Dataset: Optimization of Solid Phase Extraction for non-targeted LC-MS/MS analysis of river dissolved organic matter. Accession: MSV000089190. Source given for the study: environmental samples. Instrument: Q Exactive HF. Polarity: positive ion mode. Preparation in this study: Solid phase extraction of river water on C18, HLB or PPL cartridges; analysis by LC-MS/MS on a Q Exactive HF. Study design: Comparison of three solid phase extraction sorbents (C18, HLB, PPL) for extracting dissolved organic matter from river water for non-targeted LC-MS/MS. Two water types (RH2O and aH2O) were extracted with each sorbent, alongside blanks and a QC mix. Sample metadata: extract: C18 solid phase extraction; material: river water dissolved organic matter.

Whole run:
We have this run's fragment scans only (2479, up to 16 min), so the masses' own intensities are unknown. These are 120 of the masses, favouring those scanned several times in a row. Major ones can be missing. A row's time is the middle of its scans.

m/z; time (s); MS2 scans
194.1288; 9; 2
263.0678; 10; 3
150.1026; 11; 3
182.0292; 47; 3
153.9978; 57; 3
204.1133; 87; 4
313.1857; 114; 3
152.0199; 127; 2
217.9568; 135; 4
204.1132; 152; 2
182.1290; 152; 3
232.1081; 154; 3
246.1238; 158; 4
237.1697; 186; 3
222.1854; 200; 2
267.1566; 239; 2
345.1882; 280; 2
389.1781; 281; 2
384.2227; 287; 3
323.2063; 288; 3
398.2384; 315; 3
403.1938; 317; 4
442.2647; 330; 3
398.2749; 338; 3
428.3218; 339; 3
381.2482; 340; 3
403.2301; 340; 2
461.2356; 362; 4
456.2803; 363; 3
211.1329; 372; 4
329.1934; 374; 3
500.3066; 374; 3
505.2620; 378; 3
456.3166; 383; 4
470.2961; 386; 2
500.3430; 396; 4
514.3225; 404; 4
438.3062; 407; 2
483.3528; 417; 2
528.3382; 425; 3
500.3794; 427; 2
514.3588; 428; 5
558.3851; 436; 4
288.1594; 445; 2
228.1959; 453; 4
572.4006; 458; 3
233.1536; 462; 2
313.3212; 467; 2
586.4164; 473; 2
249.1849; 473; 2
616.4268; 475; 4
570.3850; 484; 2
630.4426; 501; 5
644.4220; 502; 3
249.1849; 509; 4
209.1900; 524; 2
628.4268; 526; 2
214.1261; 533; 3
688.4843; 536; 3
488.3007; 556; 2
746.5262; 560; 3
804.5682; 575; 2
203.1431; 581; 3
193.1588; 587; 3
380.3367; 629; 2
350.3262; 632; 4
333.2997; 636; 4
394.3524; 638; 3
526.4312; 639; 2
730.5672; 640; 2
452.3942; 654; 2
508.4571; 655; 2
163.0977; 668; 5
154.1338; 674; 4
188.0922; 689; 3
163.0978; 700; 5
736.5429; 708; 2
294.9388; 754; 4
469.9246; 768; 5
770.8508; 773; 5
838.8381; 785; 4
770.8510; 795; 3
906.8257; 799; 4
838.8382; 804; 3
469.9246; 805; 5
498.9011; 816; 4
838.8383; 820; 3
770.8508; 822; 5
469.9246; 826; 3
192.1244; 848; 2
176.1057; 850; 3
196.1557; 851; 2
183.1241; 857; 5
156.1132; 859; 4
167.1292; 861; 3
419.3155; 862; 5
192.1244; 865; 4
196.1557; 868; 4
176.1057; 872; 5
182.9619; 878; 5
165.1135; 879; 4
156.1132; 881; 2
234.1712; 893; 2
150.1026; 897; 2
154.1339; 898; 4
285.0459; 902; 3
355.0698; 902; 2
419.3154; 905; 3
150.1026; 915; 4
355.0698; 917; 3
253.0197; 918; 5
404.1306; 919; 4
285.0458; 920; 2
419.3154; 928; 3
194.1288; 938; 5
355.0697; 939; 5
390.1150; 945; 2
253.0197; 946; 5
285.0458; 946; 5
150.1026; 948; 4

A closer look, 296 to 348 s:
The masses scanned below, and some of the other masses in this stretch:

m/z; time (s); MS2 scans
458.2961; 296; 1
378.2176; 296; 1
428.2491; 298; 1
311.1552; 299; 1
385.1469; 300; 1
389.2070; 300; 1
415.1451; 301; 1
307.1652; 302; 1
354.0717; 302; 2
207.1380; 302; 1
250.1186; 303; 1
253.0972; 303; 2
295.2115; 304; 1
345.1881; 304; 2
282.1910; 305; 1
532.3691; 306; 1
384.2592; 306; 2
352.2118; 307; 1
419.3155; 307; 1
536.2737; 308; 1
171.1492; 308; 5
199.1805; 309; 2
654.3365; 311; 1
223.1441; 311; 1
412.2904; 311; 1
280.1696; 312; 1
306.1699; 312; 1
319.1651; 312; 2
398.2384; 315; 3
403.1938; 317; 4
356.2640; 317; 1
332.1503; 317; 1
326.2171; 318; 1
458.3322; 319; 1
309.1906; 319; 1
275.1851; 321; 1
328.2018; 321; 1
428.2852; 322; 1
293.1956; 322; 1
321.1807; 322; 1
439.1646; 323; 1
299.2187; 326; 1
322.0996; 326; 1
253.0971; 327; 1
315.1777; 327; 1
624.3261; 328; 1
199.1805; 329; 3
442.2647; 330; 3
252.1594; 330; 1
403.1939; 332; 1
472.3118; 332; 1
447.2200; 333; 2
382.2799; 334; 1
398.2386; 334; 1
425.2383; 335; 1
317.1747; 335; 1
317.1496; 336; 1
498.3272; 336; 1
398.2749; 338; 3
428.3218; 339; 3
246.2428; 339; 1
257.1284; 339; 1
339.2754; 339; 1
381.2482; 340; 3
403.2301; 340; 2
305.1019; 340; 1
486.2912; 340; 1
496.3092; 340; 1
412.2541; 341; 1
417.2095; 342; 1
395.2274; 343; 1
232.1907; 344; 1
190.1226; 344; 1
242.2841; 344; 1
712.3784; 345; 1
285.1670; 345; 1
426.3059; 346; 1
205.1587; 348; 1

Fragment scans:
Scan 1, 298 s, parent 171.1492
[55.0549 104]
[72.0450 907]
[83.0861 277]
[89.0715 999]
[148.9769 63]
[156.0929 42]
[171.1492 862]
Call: Likely formula C9H18N2O ([M+H]+, ion C9H19N2O+).
Peak assignments: 55.0549 C4H7+ (loss of C5H12N2O); 72.0450 C3H6NO+ (loss of C6H13N); 83.0861 C6H11+ (loss of C3H8N2O); 89.0715 C3H9N2O+ (loss of C6H10); 171.1492 precursor
Chance of each structure for C9H18N2O [M+H]+: 24% 3-Cyclohexyl-1,1-dimethylurea, CN(C)C(=O)NC1CCCCC1; 76% none of these

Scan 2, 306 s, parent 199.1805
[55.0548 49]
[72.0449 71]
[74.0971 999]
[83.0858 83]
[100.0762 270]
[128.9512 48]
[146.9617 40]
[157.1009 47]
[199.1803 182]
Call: Likely formula C11H22N2O ([M+H]+, ion C11H23N2O+). Class: Organic carbonic acids and derivatives.
Peak assignments: 55.0548 C4H7+ (loss of C7H16N2O); 72.0449 C3H6NO+ (loss of C8H17N); 74.0971 C4H12N+ (loss of C7H11NO); 83.0858 C6H11+ (loss of C5H12N2O); 100.0762 C5H10NO+ (loss of C6H13N); 199.1803 precursor
Chance of each structure for C11H22N2O [M+H]+: 20% 3-cyclohexyl-1,1-diethylurea, CCN(CC)C(=O)NC1CCCCC1; 80% none of these

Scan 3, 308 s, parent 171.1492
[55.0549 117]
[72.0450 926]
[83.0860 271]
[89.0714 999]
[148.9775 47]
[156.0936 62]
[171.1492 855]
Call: Likely formula C9H18N2O ([M+H]+, ion C9H19N2O+).
Peak assignments: 55.0549 C4H7+ (loss of C5H12N2O); 72.0450 C3H6NO+ (loss of C6H13N); 83.0860 C6H11+ (loss of C3H8N2O); 89.0714 C3H9N2O+ (loss of C6H10); 171.1492 precursor
Chance of each structure for C9H18N2O [M+H]+: 24% 3-Cyclohexyl-1,1-dimethylurea, CN(C)C(=O)NC1CCCCC1; 76% none of these

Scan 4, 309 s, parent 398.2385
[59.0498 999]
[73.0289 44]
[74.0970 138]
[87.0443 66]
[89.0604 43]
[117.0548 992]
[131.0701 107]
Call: Likely formula C17H32O9 ([M+NH4]+, ion C17H36NO9+). Class: Carboxylic acids and derivatives.
Peak assignments: 59.0498 C3H7O+; 73.0289 C3H5O2+; 87.0443 C4H7O2+; 89.0604 C4H9O2+; 117.0548 C5H9O3+; 131.0701 C6H11O3+

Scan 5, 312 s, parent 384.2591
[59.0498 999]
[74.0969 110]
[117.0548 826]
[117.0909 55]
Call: Likely formula C17H34O8 ([M+NH4]+, ion C17H38NO8+).
Peak assignments: 59.0498 C3H7O+; 117.0548 C5H9O3+; 117.0909 C6H13O2+

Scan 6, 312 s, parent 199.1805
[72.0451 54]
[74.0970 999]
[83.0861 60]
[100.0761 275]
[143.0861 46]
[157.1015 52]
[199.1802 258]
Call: Likely formula C11H22N2O ([M+H]+, ion C11H23N2O+). Class: Organic carbonic acids and derivatives.
Peak assignments: 72.0451 C3H6NO+ (loss of C8H17N); 74.0970 C4H12N+ (loss of C7H11NO); 83.0861 C6H11+ (loss of C5H12N2O); 100.0761 C5H10NO+ (loss of C6H13N); 199.1802 precursor
Chance of each structure for C11H22N2O [M+H]+: 20% 3-cyclohexyl-1,1-diethylurea, CCN(CC)C(=O)NC1CCCCC1; 80% none of these

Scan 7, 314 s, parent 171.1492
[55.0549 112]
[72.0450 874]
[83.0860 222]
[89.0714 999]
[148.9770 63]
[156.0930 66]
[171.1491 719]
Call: Likely formula C9H18N2O ([M+H]+, ion C9H19N2O+).
Peak assignments: 55.0549 C4H7+ (loss of C5H12N2O); 72.0450 C3H6NO+ (loss of C6H13N); 83.0860 C6H11+ (loss of C3H8N2O); 89.0714 C3H9N2O+ (loss of C6H10); 171.1491 precursor
Chance of each structure for C9H18N2O [M+H]+: 24% 3-Cyclohexyl-1,1-dimethylurea, CN(C)C(=O)NC1CCCCC1; 76% none of these

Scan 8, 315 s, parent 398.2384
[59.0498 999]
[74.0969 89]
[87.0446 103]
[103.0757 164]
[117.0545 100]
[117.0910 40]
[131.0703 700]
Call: Likely formula C17H32O9 ([M+NH4]+, ion C17H36NO9+). Class: Carboxylic acids and derivatives.
Peak assignments: 59.0498 C3H7O+; 87.0446 C4H7O2+; 103.0757 C5H11O2+; 117.0545 C5H9O3+; 117.0910 C6H13O2+; 131.0703 C6H11O3+

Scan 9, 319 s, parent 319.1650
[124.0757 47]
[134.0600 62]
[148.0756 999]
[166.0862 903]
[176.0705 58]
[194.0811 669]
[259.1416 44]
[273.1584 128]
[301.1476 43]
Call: Likely formula C17H22N2O4 ([M+H]+, ion C17H23N2O4+).
Peak assignments: 124.0757 C7H10NO+ (loss of C10H13NO3); 134.0600 C8H8NO+ (loss of C9H15NO3); 148.0756 C9H10NO+ (loss of C8H13NO3); 166.0862 C9H12NO2+ (loss of C8H11NO2); 176.0705 C10H10NO2+ (loss of C7H13NO2); 194.0811 C10H12NO3+ (loss of C7H11NO)

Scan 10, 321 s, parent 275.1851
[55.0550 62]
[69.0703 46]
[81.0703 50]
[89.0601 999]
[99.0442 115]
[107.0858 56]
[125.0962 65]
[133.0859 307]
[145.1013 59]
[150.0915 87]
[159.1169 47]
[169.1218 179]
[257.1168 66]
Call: Ion formula C14H27O5+; adduct and structure open.
Peak assignments: 55.0550 C4H7+; 69.0703 C5H9+; 81.0703 C6H9+ (loss of C8H18O5); 89.0601 C4H9O2+ (loss of C10H18O3); 99.0442 C5H7O2+ (loss of C9H20O3); 107.0858 C8H11+; 125.0962 C8H13O+ (loss of C6H14O4); 133.0859 C6H13O3+ (loss of C8H14O2); 145.1013 C11H13+; 159.1169 C12H15+; 169.1218 C10H17O2+ (loss of C4H10O3)

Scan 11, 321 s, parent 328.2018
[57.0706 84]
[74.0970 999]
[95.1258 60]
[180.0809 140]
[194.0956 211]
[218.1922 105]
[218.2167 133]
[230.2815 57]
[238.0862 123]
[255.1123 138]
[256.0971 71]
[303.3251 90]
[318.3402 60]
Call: Candidate ion formulas, none certain: C19H26N3O2+ 0.12. Small ions: 74.0970 C4H12N+.

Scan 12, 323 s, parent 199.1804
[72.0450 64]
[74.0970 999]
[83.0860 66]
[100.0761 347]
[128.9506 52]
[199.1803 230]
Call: Likely formula C11H22N2O ([M+H]+, ion C11H23N2O+). Class: Organic carbonic acids and derivatives.
Peak assignments: 72.0450 C3H6NO+ (loss of C8H17N); 74.0970 C4H12N+ (loss of C7H11NO); 83.0860 C6H11+ (loss of C5H12N2O); 100.0761 C5H10NO+ (loss of C6H13N); 199.1803 precursor
Chance of each structure for C11H22N2O [M+H]+: 20% 3-cyclohexyl-1,1-diethylurea, CCN(CC)C(=O)NC1CCCCC1; 80% none of these

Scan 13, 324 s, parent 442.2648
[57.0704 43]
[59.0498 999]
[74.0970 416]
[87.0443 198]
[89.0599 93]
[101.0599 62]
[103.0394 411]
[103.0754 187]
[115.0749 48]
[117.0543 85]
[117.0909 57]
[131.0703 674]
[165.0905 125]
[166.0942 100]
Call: Ion formula C19H40NO10+; adduct and structure open. Class: Carboxylic acids and derivatives.
Peak assignments: 57.0704 C4H9+; 59.0498 C3H7O+; 87.0443 C4H7O2+; 89.0599 C4H9O2+; 101.0599 C5H9O2+; 103.0394 C4H7O3+; 103.0754 C5H11O2+; 115.0749 C6H11O2+; 117.0543 C5H9O3+; 117.0909 C6H13O2+; 131.0703 C6H11O3+; 165.0905 C10H13O2+

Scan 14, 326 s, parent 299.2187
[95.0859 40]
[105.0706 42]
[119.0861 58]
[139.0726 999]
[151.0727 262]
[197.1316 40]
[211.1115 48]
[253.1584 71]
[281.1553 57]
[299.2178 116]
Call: Likely formula C13H26N6O2 ([M+H]+, ion C13H27N6O2+). Class: Triazines.
Peak assignments: 95.0859 C7H11+; 105.0706 C8H9+ (loss of C5H18N6O2); 119.0861 C9H11+ (loss of C4H16N6O2); 299.2178 precursor
Chance of each structure for C13H26N6O2 [M+H]+: 42% 2-N,4-N-bis(butoxymethyl)-1,3,5-triazine-2,4,6-triamine, CCCCOCNc1nc(N)nc(NCOCCCC)n1; 22% 2-N,2-N-bis(butoxymethyl)-1,3,5-triazine-2,4,6-triamine, CCCCOCN(COCCCC)c1nc(N)nc(N)n1; 36% none of these

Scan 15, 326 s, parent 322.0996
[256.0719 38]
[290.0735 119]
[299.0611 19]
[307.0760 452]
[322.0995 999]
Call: Likely formula C15H13F2N3O3 ([M+H]+, ion C15H14F2N3O3+).
Peak assignments: 256.0719 C13H10N3O3+ (loss of C2H4F2); 290.0735 C14H10F2N3O2+ (loss of CH4O); 307.0760 C14H11F2N3O3+•; 322.0995 precursor

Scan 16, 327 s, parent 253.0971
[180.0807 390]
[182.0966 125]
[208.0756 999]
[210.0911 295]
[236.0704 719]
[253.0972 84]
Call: Likely formula C15H12N2O2 ([M+H]+, ion C15H13N2O2+). Class: Benzazepines.
Peak assignments: 180.0807 C13H10N+ (loss of C2H3NO2); 182.0966 C13H12N+ (loss of C2HNO2); 208.0756 C14H10NO+ (loss of CH3NO); 210.0911 C14H12NO+ (loss of HNCO); 236.0704 C15H10NO2+ (loss of NH3); 253.0972 precursor

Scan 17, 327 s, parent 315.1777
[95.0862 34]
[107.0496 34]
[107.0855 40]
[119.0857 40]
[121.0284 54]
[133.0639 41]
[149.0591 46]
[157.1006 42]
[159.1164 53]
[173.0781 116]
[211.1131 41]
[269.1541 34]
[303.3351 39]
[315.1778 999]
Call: Ion formula C14H28NaO6+; adduct and structure open. This ion alone may not settle the call.
Peak assignments: 95.0862 C7H11+; 107.0496 C7H7O+; 107.0855 C8H11+; 119.0857 C9H11+; 121.0284 C7H5O2+; 149.0591 C9H9O2+; 157.1006 C12H13+; 159.1164 C12H15+; 173.0781 C6H14NaO4+ (loss of C8H14O2); 315.1778 precursor

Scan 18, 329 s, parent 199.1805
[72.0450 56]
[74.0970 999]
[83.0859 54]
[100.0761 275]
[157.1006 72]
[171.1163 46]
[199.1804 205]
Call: Likely formula C11H22N2O ([M+H]+, ion C11H23N2O+). Class: Organic carbonic acids and derivatives.
Peak assignments: 72.0450 C3H6NO+ (loss of C8H17N); 74.0970 C4H12N+ (loss of C7H11NO); 83.0859 C6H11+ (loss of C5H12N2O); 100.0761 C5H10NO+ (loss of C6H13N); 199.1804 precursor
Chance of each structure for C11H22N2O [M+H]+: 20% 3-cyclohexyl-1,1-diethylurea, CCN(CC)C(=O)NC1CCCCC1; 80% none of these

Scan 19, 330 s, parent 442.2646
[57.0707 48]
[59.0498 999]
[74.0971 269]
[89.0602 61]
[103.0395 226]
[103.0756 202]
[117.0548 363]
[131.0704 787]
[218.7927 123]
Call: Ion formula C19H40NO10+; adduct and structure open. Class: Carboxylic acids and derivatives.
Peak assignments: 57.0707 C4H9+; 59.0498 C3H7O+; 89.0602 C4H9O2+; 103.0395 C4H7O3+; 103.0756 C5H11O2+; 117.0548 C5H9O3+; 131.0704 C6H11O3+

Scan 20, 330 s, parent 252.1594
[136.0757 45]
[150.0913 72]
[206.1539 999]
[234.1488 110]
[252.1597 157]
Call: Likely formula C14H21NO3 ([M+H]+, ion C14H22NO3+).
Peak assignments: 136.0757 C8H10NO+ (loss of C6H12O2); 150.0913 C9H12NO+ (loss of C5H10O2); 206.1539 C13H20NO+ (loss of CH2O2); 234.1488 C14H20NO2+ (loss of H2O); 252.1597 precursor
Chance of each structure for C14H21NO3 [M+H]+: 15% 2-(4-methoxyanilino)heptanoic acid, CCCCCC(Nc1ccc(OC)cc1)C(=O)O; 3% 2-(4-methoxyanilino)-3-methylhexanoic acid, CCCC(C)C(Nc1ccc(OC)cc1)C(=O)O; 82% none of these

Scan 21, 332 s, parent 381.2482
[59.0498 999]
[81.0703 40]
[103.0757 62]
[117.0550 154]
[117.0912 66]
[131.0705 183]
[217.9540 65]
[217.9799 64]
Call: Likely formula C18H36O8 ([M+H]+, ion C18H37O8+). Class: Organooxygen compounds.
Peak assignments: 59.0498 C3H7O+; 81.0703 C6H9+; 103.0757 C5H11O2+; 117.0550 C5H9O3+; 117.0912 C6H13O2+; 131.0705 C6H11O3+
Chance of each structure for C18H36O8 [M+H]+: 18% CC(O)COC(C)COC(C)COC(C)COC(C)COC(C)C(=O)O (in silico); 5% CC(O)COC(C)COC(C)COC(C)C(=O)OC(C)COC(C)CO; 3% CC(O)COC(C)COC(C)COC(C)COC(C)COCCC(=O)O; 74% none of these

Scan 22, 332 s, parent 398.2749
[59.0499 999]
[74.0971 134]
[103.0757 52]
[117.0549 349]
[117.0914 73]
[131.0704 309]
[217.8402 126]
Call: Elutes with scan 21, and the two masses fit one molecule, C18H36O8, as [M+H]+ there and [M+NH4]+ here. So this ion is probably C18H40NO8+.
Peak assignments: 59.0499 C3H7O+; 103.0757 C5H11O2+; 117.0549 C5H9O3+; 117.0914 C6H13O2+; 131.0704 C6H11O3+
Chance of each structure for C18H36O8 [M+NH4]+: 6% CC(O)COC(C)COC(C)COC(C)C(=O)OC(C)COC(C)CO; 4% COCCOCCOCCOCCOCCOCCC(=O)OC(C)(C)C; 90% none of these

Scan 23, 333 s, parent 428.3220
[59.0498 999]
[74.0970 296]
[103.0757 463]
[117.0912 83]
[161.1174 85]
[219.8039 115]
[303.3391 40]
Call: Ion formula C20H46NO8+; adduct and structure open. Class: Organooxygen compounds.
Peak assignments: 59.0498 C3H7O+; 103.0757 C5H11O2+; 117.0912 C6H13O2+; 161.1174 C8H17O3+

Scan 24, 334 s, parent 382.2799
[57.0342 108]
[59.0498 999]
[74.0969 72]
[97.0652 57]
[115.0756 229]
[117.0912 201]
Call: Likely formula C18H36O7 ([M+NH4]+, ion C18H40NO7+). Class: Organooxygen compounds.
Peak assignments: 57.0342 C3H5O+; 59.0498 C3H7O+; 97.0652 C6H9O+; 115.0756 C6H11O2+; 117.0912 C6H13O2+

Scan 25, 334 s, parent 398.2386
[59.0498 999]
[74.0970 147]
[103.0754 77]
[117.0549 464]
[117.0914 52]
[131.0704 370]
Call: Likely formula C17H32O9 ([M+NH4]+, ion C17H36NO9+). Class: Carboxylic acids and derivatives.
Peak assignments: 59.0498 C3H7O+; 103.0754 C5H11O2+; 117.0549 C5H9O3+; 117.0914 C6H13O2+; 131.0704 C6H11O3+

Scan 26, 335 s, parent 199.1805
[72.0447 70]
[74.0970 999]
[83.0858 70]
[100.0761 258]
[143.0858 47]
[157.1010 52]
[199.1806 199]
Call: Likely formula C11H22N2O ([M+H]+, ion C11H23N2O+). Class: Organic carbonic acids and derivatives.
Peak assignments: 72.0447 C3H6NO+ (loss of C8H17N); 74.0970 C4H12N+ (loss of C7H11NO); 83.0858 C6H11+ (loss of C5H12N2O); 100.0761 C5H10NO+ (loss of C6H13N); 199.1806 precursor
Chance of each structure for C11H22N2O [M+H]+: 20% 3-cyclohexyl-1,1-diethylurea, CCN(CC)C(=O)NC1CCCCC1; 80% none of these

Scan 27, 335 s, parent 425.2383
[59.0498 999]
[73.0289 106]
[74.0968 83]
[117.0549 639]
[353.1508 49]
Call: Ion formula C19H37O10+; adduct and structure open. This ion alone may not settle the call.
Peak assignments: 59.0498 C3H7O+; 73.0289 C3H5O2+; 117.0549 C5H9O3+

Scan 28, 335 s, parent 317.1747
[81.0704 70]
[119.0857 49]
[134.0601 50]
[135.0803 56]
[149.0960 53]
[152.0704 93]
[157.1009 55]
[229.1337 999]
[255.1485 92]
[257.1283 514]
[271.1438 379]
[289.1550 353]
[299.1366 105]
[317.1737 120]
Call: Small ions: 152.0704 C8H10NO2+, 149.0960 C10H13O+, 135.0803 C9H11O+, 81.0704 C6H9+.

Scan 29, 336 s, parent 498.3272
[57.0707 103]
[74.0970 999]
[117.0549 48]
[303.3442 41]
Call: Ion formula probably C23H48NO10+. This ion alone may not settle the call.
Peak assignments: 57.0707 C4H9+; 74.0970 C4H12N+; 117.0549 C5H9O3+

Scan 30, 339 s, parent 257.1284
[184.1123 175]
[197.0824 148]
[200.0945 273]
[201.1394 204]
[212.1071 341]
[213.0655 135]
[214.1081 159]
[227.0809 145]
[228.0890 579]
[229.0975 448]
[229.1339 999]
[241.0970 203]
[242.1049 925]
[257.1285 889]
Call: Ion formula C15H17N2O2+; adduct and structure open.
Peak assignments: 184.1123 C13H14N+ (loss of C2H3NO2); 200.0945 C12H12N2O+•; 201.1394 C13H17N2+ (loss of C2O2); 212.1071 C14H14NO+ (loss of CH3NO); 213.0655 C12H9N2O2+ (loss of C3H8); 227.0809 C13H11N2O2+ (loss of C2H6); 228.0890 C13H12N2O2+•; 229.0975 C13H13N2O2+ (loss of C2H4); 229.1339 C14H17N2O+ (loss of CO); 241.0970 C14H13N2O2+ (loss of CH4); 242.1049 C14H14N2O2+•; 257.1285 precursor

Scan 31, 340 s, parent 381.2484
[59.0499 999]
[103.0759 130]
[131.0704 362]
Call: Likely formula C18H36O8 ([M+H]+, ion C18H37O8+). Class: Organooxygen compounds.
Peak assignments: 59.0499 C3H7O+; 103.0759 C5H11O2+; 131.0704 C6H11O3+
Chance of each structure for C18H36O8 [M+H]+: 18% CC(O)COC(C)COC(C)COC(C)COC(C)COC(C)C(=O)O (in silico); 5% CC(O)COC(C)COC(C)COC(C)C(=O)OC(C)COC(C)CO; 3% CC(O)COC(C)COC(C)COC(C)COC(C)COCCC(=O)O; 74% none of these

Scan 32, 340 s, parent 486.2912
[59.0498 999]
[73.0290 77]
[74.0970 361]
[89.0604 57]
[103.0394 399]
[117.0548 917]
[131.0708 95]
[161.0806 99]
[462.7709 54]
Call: Ion formula C21H44NO11+; adduct and structure open. Class: Carboxylic acids and derivatives.
Peak assignments: 59.0498 C3H7O+; 73.0290 C3H5O2+; 89.0604 C4H9O2+; 103.0394 C4H7O3+; 117.0548 C5H9O3+; 131.0708 C6H11O3+; 161.0806 C7H13O4+

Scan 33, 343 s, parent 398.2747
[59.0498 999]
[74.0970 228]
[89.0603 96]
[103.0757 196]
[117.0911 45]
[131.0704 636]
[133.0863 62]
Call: Appears at about the same time as scan 21, and the two masses fit one molecule, C18H36O8, as [M+H]+ there and [M+NH4]+ here. That would make the ion C18H40NO8+.
Peak assignments: 59.0498 C3H7O+; 89.0603 C4H9O2+; 103.0757 C5H11O2+; 117.0911 C6H13O2+; 131.0704 C6H11O3+; 133.0863 C6H13O3+

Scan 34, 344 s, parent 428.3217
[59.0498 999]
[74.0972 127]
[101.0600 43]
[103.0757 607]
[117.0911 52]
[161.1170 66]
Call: Likely formula C20H42O8 ([M+NH4]+, ion C20H46NO8+). Class: Organooxygen compounds.
Peak assignments: 59.0498 C3H7O+; 101.0600 C5H9O2+; 103.0757 C5H11O2+; 117.0911 C6H13O2+; 161.1170 C8H17O3+
Chance of each structure for C20H42O8 [M+NH4]+: 13% CC(O)COC(C)COC(C)COC(C)COC(C)COC(C)COCCO (in silico); 4% CC(CO)OCC(C)OCC(C)OCC(C)OCC(C)OCC(C)OCCO (in silico); 83% none of these

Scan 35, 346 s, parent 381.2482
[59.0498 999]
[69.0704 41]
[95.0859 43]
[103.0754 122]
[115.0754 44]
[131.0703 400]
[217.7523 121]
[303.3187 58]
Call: Likely formula C18H36O8 ([M+H]+, ion C18H37O8+). Class: Organooxygen compounds.
Peak assignments: 59.0498 C3H7O+; 69.0704 C5H9+; 95.0859 C7H11+; 103.0754 C5H11O2+; 115.0754 C6H11O2+; 131.0703 C6H11O3+
Chance of each structure for C18H36O8 [M+H]+: 18% CC(O)COC(C)COC(C)COC(C)COC(C)COC(C)C(=O)O (in silico); 5% CC(O)COC(C)COC(C)COC(C)C(=O)OC(C)COC(C)CO; 3% CC(O)COC(C)COC(C)COC(C)COC(C)COCCC(=O)O; 74% none of these

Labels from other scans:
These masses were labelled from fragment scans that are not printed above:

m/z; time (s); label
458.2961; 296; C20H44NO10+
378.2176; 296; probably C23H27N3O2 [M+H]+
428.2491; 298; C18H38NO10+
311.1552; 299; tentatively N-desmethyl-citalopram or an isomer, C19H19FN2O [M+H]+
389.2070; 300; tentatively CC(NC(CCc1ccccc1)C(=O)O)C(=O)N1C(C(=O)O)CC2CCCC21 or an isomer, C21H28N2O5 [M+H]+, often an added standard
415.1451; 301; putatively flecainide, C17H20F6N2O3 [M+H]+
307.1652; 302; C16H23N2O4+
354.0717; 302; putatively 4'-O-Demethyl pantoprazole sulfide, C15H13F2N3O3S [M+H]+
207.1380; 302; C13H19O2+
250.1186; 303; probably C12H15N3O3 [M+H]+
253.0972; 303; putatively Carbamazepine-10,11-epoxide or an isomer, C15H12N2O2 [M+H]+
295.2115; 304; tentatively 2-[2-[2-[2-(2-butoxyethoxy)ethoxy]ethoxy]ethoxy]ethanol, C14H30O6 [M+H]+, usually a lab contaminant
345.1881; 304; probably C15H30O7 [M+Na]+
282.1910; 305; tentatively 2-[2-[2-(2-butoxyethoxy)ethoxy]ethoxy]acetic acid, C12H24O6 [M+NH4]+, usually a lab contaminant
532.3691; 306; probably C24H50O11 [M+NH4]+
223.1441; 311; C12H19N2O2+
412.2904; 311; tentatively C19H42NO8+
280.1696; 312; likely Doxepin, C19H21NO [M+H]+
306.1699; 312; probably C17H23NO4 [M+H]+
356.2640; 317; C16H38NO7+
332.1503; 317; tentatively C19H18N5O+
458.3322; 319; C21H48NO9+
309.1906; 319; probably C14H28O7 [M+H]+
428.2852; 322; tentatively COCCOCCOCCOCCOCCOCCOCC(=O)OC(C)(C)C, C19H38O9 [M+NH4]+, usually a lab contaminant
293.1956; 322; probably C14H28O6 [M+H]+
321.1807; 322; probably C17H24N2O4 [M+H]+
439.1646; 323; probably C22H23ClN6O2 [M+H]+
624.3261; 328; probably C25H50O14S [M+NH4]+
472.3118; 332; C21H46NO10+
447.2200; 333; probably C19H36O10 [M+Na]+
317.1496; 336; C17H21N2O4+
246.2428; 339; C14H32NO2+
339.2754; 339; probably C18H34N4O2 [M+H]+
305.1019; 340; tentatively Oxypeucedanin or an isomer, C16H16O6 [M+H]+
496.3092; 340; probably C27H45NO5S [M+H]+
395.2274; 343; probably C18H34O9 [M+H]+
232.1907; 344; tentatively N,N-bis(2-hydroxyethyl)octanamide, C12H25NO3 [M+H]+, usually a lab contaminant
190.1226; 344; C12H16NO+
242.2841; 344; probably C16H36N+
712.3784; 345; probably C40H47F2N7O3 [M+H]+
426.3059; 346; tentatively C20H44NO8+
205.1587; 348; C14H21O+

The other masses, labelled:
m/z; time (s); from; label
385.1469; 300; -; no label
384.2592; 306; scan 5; probably C17H34O8 [M+NH4]+
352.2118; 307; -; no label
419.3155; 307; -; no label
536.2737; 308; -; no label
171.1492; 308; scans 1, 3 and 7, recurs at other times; probably C9H18N2O [M+H]+ (perhaps background, or a peak's tail)
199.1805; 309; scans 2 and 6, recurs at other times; probably C11H22N2O [M+H]+ (perhaps background, or a peak's tail)
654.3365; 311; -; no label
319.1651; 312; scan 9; probably C17H22N2O4 [M+H]+
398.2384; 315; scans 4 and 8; probably C17H32O9 [M+NH4]+
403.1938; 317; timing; probably [M+Na]+ of the molecule that gives 398.2384 (C17H32O9)
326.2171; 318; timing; probably [M+NH4]+ of the molecule that gives 309.1906 (C14H28O7)
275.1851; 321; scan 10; C14H27O5+
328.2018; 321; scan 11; no label
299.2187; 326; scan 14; probably C13H26N6O2 [M+H]+
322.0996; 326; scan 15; probably C15H13F2N3O3 [M+H]+
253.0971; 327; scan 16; probably C15H12N2O2 [M+H]+
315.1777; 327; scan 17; probably C14H28NaO6+
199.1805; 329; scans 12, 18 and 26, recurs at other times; probably C11H22N2O [M+H]+ (perhaps background, or a peak's tail)
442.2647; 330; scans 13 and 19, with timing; probably [M+NH4]+ of the molecule that gives 447.2200 (C19H36O10)
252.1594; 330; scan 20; probably C14H21NO3 [M+H]+
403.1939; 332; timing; probably [M+Na]+ of the molecule that gives 398.2386 (C17H32O9)
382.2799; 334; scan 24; probably C18H36O7 [M+NH4]+
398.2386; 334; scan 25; probably C17H32O9 [M+NH4]+
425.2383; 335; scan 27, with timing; probably [M+H]+ of the molecule that gives 447.2200 (C19H36O10)
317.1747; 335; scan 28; no label
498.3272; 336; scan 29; tentatively C23H48NO10+
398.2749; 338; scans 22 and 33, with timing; probably [M+NH4]+ of the molecule that gives 381.2482 (C18H36O8)
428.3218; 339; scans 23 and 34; probably C20H42O8 [M+NH4]+
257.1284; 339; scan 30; C15H17N2O2+
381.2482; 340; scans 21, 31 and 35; probably C18H36O8 [M+H]+
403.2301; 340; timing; probably [M+Na]+ of the molecule that gives 381.2482 (C18H36O8)
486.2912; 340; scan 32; C21H44NO11+
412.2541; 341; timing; probably [M+NH4]+ of the molecule that gives 395.2274 (C18H34O9)
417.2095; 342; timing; probably [M+Na]+ of the molecule that gives 395.2274 (C18H34O9)
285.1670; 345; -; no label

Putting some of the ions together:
- At 315 s, 2 masses probably come from one molecule, C17H32O9: 398.2384 [M+NH4]+ and 403.1938 [M+Na]+.
- At 319 s, 2 masses probably come from one molecule, C14H28O7: 309.1906 [M+H]+ and 326.2171 [M+NH4]+.
- At 333 s, 3 masses probably come from one molecule, C19H36O10: 447.2200 [M+Na]+, 425.2383 [M+H]+ and 442.2647 [M+NH4]+.
- At 334 s, 2 masses probably come from one molecule, C17H32O9: 398.2386 [M+NH4]+ and 403.1939 [M+Na]+.
- At 340 s, 3 masses probably come from one molecule, C18H36O8: 381.2482 [M+H]+, 403.2301 [M+Na]+ and 398.2749 [M+NH4]+.
- At 343 s, 3 masses probably come from one molecule, C18H34O9: 395.2274 [M+H]+, 417.2095 [M+Na]+ and 412.2541 [M+NH4]+.